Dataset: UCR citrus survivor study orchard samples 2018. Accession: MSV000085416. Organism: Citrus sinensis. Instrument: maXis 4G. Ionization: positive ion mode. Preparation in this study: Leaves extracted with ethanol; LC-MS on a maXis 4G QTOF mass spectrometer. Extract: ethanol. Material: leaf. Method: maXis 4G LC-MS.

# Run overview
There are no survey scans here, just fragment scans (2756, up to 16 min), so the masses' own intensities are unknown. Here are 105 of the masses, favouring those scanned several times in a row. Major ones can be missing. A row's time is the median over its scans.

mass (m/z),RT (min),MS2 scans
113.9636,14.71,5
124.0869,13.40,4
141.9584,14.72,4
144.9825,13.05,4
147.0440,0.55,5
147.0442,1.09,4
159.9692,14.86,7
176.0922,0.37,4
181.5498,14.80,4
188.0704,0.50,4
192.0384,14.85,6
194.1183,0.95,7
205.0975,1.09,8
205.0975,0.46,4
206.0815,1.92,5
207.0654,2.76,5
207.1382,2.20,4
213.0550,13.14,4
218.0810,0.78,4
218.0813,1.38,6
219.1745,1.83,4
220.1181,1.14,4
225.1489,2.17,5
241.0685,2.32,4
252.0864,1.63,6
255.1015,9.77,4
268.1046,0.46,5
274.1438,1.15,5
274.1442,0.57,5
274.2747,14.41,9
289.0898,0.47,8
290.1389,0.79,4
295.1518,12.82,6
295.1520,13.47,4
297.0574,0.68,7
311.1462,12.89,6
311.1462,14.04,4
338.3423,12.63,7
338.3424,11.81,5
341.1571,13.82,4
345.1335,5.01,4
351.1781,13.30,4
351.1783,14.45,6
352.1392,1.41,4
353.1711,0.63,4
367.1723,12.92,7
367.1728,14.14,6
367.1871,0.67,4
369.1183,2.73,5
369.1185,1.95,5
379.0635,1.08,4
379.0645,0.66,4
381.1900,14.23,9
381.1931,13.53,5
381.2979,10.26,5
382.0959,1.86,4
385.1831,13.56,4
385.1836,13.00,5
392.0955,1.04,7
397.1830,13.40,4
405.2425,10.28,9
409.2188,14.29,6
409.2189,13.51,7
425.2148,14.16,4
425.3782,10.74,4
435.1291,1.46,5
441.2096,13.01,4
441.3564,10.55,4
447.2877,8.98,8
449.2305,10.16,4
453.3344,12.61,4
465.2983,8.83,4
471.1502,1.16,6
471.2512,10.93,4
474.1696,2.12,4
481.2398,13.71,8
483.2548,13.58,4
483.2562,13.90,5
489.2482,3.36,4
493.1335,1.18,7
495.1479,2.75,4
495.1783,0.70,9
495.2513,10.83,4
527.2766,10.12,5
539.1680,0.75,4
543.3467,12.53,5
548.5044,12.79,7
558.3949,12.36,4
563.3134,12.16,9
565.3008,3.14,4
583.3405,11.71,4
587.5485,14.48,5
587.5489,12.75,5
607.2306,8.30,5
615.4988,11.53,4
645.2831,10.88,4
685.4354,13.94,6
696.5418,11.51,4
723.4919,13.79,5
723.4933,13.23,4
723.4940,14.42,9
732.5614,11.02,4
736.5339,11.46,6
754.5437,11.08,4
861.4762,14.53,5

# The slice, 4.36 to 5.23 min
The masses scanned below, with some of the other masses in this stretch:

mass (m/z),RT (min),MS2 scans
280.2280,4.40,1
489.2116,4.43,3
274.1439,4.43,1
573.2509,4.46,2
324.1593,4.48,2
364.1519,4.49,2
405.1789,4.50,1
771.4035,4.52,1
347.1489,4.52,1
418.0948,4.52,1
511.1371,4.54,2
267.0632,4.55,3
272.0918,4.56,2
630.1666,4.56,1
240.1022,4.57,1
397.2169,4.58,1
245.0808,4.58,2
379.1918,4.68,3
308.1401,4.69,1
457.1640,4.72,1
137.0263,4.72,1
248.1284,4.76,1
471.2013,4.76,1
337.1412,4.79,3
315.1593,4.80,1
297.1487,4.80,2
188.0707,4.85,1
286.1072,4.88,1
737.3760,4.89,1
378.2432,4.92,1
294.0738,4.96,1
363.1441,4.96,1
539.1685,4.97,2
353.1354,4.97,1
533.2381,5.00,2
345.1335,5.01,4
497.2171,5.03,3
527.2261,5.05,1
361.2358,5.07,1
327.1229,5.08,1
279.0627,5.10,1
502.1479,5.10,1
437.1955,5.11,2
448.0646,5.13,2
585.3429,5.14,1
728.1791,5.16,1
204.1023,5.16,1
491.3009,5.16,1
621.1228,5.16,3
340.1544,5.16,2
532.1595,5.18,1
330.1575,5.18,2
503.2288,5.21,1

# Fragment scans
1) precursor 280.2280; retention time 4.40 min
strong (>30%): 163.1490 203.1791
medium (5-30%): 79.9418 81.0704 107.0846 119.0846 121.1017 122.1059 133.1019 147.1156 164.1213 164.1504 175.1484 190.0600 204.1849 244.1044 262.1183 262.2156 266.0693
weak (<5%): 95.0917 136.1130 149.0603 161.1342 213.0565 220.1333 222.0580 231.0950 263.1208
The ion is C17H30NO2+. Confidence 0.91.
Peaks:
81.0704: C6H9+
107.0846: C8H11+
119.0846: C9H11+
121.1017: C9H13+
133.1019: C10H13+
136.1130: C9H14N+
149.0603: C9H9O2+
163.1490: C12H19+
175.1484: C13H19+
203.1791: C15H23+ loss of C2H7NO2
262.2156: C17H28NO+ loss of H2O

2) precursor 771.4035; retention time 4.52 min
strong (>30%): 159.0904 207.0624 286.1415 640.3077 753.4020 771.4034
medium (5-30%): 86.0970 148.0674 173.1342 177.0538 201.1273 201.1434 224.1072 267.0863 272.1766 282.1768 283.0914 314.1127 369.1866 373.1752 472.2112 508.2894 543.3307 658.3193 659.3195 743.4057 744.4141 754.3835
Neutral losses: CO to 743.4057. Fragments with one fitting formula: 86.0970 C5H12N+. Possible markers: 86.0970 (leucine or isoleucine immonium).

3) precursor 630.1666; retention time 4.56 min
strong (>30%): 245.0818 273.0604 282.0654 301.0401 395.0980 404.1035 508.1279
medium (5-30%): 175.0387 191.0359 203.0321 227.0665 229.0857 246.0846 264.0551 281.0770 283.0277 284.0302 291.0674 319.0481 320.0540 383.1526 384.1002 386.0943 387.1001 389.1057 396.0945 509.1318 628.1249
Ion formula probably C26H32NO17+. Confidence 0.82.
Peaks:
175.0387: C10H7O3+
229.0857: C14H13O3+
245.0818: C14H13O4+
264.0551: C5H14NO11+
273.0604: C11H13O8+
301.0401: C8H13O12+
320.0540: C18H10NO5+
384.1002: C9H22NO15+
386.0943: C12H20NO13+
395.0980: C18H19O10+
396.0945: C17H18NO10+
404.1035: C12H22NO14+
508.1279: C19H26NO15+

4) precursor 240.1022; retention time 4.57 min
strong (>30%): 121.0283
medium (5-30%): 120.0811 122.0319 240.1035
Ion formula probably C15H14NO2+. Confidence 0.81.
Peaks:
120.0811: C8H10N+
121.0283: C7H5O2+
240.1035: C15H14NO2+ precursor

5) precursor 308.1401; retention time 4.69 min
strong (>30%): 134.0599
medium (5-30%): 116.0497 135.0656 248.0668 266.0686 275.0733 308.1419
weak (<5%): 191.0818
C18H18N3O2+; most likely C18H17N3O2 as [M+H]+. No structure assigned. Confidence 0.94.
Candidates for C18H17N3O2 [M+H]+, with the chance of each:
Anitrazafen, COc1ccc(-c2nnc(C)nc2-c2ccc(OC)cc2)cc1 (0.36)
CNc1ccccc1C(=O)NCC(=O)c1c[nH]c2ccccc12 (in silico) (0.07)
not listed (0.57)
Peaks:
116.0497: C8H6N+
134.0599: C8H8NO+
191.0818: C10H11N2O2+
308.1419: C18H18N3O2+ precursor

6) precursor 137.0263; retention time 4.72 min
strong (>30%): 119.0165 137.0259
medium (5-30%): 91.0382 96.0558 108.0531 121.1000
Ion formula probably C4H9O3S+. Confidence 0.69.
Candidates for C4H8O3S [M+H]+, with the chance of each:
1,1-dioxothiolan-3-ol, O=S1(=O)CCC(O)C1 (0.15)
not listed (0.85)
Peaks:
91.0382: C3H7O3+ loss of CH2S
119.0165: C4H7O2S+ loss of H2O
137.0259: C4H9O3S+ precursor

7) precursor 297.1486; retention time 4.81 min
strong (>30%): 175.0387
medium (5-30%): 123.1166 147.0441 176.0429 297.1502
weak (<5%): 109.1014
Level 3: related to the [M+H]+ ion of 8-geranylumbelliferone, CC(C)=CCCC(C)=CCc1c(O)ccc2ccc(=O)oc12, with -H2 (-2.0157 Da). So [M+H]+ of C19H20O3. Most simply two fewer hydrogens (one more ring or double bond), position undetermined. Treat the relationship as a lead only.
Peaks:
147.0441: C9H7O2+
175.0387: C10H7O3+
297.1502: C19H21O3+ precursor

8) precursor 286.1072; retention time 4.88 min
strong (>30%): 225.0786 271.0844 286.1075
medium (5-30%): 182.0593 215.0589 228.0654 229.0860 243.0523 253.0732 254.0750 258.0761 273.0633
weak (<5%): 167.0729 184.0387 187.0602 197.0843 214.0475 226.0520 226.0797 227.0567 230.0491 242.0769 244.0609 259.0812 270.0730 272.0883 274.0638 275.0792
C16H16NO4+; most likely C16H15NO4 as [M+H]+. No structure assigned. Confidence 0.97.
Candidates for C16H15NO4 [M+H]+, with the chance of each:
Arborinine, COc1cc2c(c(O)c1OC)c(=O)c1ccccc1n2C (0.12)
2-hydroxy-1,3-dimethoxy-10-methylacridin-9-one, COc1cc2c(c(OC)c1O)c(=O)c1ccccc1n2C (0.03)
not listed (0.85)
Peaks:
182.0593: C12H8NO+
184.0387: C11H6NO2+
225.0786: C14H11NO2+•
228.0654: C13H10NO3+ loss of C3H6O
229.0860: C14H13O3+ loss of C2H3NO
243.0523: C13H9NO4+•
244.0609: C13H10NO4+ loss of C3H6
253.0732: C15H11NO3+•
258.0761: C14H12NO4+ loss of C2H4
271.0844: C15H13NO4+•
286.1075: C16H16NO4+ precursor

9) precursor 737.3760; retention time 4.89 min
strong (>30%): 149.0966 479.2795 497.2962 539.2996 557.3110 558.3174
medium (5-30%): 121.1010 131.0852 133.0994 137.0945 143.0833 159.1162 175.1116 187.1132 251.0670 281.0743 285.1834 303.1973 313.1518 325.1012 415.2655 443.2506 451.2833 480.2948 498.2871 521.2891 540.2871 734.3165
Ion formula probably C38H57O14+. Confidence 0.84.
Peaks:
121.1010: C9H13+
131.0852: C10H11+
149.0966: C10H13O+
159.1162: C12H15+
175.1116: C12H15O+
285.1834: C19H25O2+
443.2506: C19H39O11+
451.2833: C29H39O4+
479.2795: C30H39O5+
497.2962: C23H45O11+
539.2996: C32H43O7+
540.2871: C35H40O5+•
557.3110: C32H45O8+
558.3174: C32H46O8+•

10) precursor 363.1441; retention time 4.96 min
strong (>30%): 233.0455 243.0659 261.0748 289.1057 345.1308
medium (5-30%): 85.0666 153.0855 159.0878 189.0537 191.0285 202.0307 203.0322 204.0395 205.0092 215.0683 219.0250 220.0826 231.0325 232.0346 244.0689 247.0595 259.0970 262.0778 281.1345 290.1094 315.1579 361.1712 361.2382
The ion is C19H23O7+. Confidence 0.97. Likely class: Coumarins and derivatives.
Peaks:
189.0537: C11H9O3+
233.0455: C12H9O5+
243.0659: C14H11O4+
247.0595: C13H11O5+
259.0970: C15H15O4+
261.0748: C14H13O5+
289.1057: C16H17O5+ loss of C3H6O2

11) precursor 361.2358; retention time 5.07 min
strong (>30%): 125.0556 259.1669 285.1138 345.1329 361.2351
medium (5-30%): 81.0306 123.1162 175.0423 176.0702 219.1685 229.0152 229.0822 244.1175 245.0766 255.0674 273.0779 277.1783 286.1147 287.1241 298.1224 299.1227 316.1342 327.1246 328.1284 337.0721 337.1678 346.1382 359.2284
Ion formula probably C20H34NaO4+. Some main peaks are unassigned, so the spectrum may be mixed.

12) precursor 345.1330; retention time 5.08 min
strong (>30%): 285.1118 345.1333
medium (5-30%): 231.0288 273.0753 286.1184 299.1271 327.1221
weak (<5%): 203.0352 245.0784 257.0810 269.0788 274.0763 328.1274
C19H21O6+; most likely C19H20O6 as [M+H]+. No structure assigned. Confidence 0.94. Likely class: Coumarins and derivatives.
Peaks:
231.0288: C12H7O5+
257.0810: C15H13O4+ loss of C4H8O2
273.0753: C15H13O5+ loss of C4H8O
285.1118: C17H17O4+ loss of C2H4O2
299.1271: C18H19O4+ loss of CH2O2
327.1221: C19H19O5+ loss of H2O
345.1333: C19H21O6+ precursor

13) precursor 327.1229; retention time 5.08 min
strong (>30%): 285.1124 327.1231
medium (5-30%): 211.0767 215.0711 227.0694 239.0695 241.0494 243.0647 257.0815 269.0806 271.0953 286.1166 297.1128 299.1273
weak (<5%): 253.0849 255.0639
The ion is C19H19O5+. Confidence 0.95.
Peaks:
215.0711: C13H11O3+
227.0694: C14H11O3+
239.0695: C15H11O3+ loss of C4H8O2
241.0494: C14H9O4+ loss of C5H10O
243.0647: C14H11O4+ loss of C5H8O
253.0849: C16H13O3+ loss of C3H6O2
255.0639: C15H11O4+ loss of C4H8O
257.0815: C15H13O4+ loss of C4H6O
269.0806: C16H13O4+ loss of C3H6O
271.0953: C16H15O4+ loss of C3H4O
285.1124: C17H17O4+ loss of C2H2O
297.1128: C18H17O4+ loss of CH2O
299.1273: C18H19O4+ loss of CO
327.1231: C19H19O5+ precursor

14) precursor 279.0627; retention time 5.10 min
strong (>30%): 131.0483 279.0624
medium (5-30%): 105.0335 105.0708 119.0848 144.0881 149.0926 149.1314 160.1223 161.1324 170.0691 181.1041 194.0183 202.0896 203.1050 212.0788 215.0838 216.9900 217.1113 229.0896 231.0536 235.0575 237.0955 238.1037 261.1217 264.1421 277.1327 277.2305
Ion formula probably C15H12NaO4+.

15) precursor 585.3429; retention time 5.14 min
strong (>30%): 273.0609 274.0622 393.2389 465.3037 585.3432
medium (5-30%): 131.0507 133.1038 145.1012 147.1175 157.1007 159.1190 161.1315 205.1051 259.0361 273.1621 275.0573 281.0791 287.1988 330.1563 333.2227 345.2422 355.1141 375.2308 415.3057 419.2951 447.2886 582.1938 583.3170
Fragments with one fitting formula: 157.1007 C12H13+, 147.1175 C11H15+, 145.1012 C11H13+.

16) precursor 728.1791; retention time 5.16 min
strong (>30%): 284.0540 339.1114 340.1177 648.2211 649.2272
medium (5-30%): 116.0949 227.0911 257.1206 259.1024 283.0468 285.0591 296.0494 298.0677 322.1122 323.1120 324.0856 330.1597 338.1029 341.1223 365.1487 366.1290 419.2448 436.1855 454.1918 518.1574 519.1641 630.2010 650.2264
Neutral losses: SO3 to 648.2211.

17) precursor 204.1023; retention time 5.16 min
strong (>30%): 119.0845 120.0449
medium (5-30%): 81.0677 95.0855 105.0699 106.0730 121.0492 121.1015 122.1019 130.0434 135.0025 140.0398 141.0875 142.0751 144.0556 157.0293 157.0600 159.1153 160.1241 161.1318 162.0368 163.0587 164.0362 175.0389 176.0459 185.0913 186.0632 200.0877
Ion formula probably C12H14NO2+.

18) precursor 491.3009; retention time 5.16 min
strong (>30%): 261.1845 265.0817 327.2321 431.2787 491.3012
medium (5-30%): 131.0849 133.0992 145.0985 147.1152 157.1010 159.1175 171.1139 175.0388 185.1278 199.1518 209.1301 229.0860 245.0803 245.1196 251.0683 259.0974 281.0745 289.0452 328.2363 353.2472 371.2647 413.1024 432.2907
Ion formula probably C28H43O7+. Confidence 0.83.
Peaks:
131.0849: C10H11+
157.1010: C12H13+
159.1175: C12H15+
175.0388: C10H7O3+
229.0860: C14H13O3+
245.0803: C14H13O4+
259.0974: C15H15O4+
261.1845: C17H25O2+
327.2321: C22H31O2+
353.2472: C24H33O2+
431.2787: C26H39O5+ loss of C2H4O2
491.3012: C28H43O7+ precursor

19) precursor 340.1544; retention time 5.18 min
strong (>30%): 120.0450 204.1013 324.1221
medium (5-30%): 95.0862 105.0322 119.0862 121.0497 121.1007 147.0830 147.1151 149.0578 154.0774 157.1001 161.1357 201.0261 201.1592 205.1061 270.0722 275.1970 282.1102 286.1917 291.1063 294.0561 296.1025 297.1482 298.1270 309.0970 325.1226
The ion is C20H22NO4+. Confidence 0.98.
Peaks:
95.0862: C7H11+
119.0862: C9H11+
120.0450: C7H6NO+
121.1007: C9H13+
204.1013: C12H14NO2+
297.1482: C19H21O3+ loss of HNCO
324.1221: C19H18NO4+ loss of CH4

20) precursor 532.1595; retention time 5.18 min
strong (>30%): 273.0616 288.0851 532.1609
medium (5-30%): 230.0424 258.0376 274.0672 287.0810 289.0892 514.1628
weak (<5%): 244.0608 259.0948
Ion formula probably C29H26NO9+. Confidence 0.81.
Peaks:
230.0424: C9H10O7+•
244.0608: C13H10NO4+
258.0376: C10H10O8+•
273.0616: C11H13O8+
288.0851: C12H16O8+•
532.1609: C29H26NO9+ precursor

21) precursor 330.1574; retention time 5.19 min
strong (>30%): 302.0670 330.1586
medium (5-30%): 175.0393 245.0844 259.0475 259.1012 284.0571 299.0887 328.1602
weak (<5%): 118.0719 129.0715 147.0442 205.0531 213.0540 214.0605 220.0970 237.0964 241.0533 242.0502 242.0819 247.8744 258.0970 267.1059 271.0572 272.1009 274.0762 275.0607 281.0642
The ion is C19H21N3NaO+. This ion alone may not settle the call.

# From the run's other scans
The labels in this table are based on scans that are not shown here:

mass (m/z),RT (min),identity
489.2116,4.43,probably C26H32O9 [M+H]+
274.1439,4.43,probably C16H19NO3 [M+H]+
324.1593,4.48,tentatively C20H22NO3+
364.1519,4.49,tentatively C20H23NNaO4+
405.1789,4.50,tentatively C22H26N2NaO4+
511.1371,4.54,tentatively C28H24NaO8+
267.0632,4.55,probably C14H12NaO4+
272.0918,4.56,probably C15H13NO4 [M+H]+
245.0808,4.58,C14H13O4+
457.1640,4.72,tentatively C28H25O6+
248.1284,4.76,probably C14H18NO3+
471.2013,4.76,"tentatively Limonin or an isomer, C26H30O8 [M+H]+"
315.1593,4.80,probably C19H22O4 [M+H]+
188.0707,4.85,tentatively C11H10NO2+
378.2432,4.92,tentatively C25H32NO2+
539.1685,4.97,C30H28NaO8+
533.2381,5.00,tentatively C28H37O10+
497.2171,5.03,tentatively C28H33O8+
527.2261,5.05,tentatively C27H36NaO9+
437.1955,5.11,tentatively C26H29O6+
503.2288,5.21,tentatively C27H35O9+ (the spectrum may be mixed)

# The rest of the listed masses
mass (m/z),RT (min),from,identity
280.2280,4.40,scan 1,C17H30NO2+
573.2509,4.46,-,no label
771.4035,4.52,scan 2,no label
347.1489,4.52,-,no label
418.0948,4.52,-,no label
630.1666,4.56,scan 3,tentatively C26H32NO17+
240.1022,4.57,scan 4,tentatively C15H14NO2+
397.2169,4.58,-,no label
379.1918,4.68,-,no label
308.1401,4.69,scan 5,probably C18H17N3O2 [M+H]+
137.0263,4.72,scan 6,tentatively C4H9O3S+
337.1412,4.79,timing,probably [M+Na]+ of the molecule that gives 315.1593 (C19H22O4)
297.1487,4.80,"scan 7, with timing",probably [M+H-H2O]+ of the molecule that gives 315.1593 (C19H22O4)
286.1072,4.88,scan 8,probably C16H15NO4 [M+H]+
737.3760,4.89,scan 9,tentatively C38H57O14+
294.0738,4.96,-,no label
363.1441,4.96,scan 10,C19H23O7+
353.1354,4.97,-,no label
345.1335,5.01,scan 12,probably C19H20O6 [M+H]+
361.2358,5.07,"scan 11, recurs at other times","tentatively C20H34NaO4+ (the spectrum may be mixed) (perhaps background, or a peak's tail)"
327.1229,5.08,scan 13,C19H19O5+
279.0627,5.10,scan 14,tentatively C15H12NaO4+
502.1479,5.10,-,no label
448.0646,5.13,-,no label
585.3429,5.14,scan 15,no label
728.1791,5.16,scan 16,no label
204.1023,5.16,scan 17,tentatively C12H14NO2+
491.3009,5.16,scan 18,tentatively C28H43O7+
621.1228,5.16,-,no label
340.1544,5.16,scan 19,C20H22NO4+
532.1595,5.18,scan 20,tentatively C29H26NO9+
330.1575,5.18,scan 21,probably C19H21N3NaO+

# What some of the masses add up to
- At 4.80 min, 3 masses probably come from one molecule, C19H22O4: 315.1593 [M+H]+, 337.1412 [M+Na]+ and 297.1487 [M+H-H2O]+.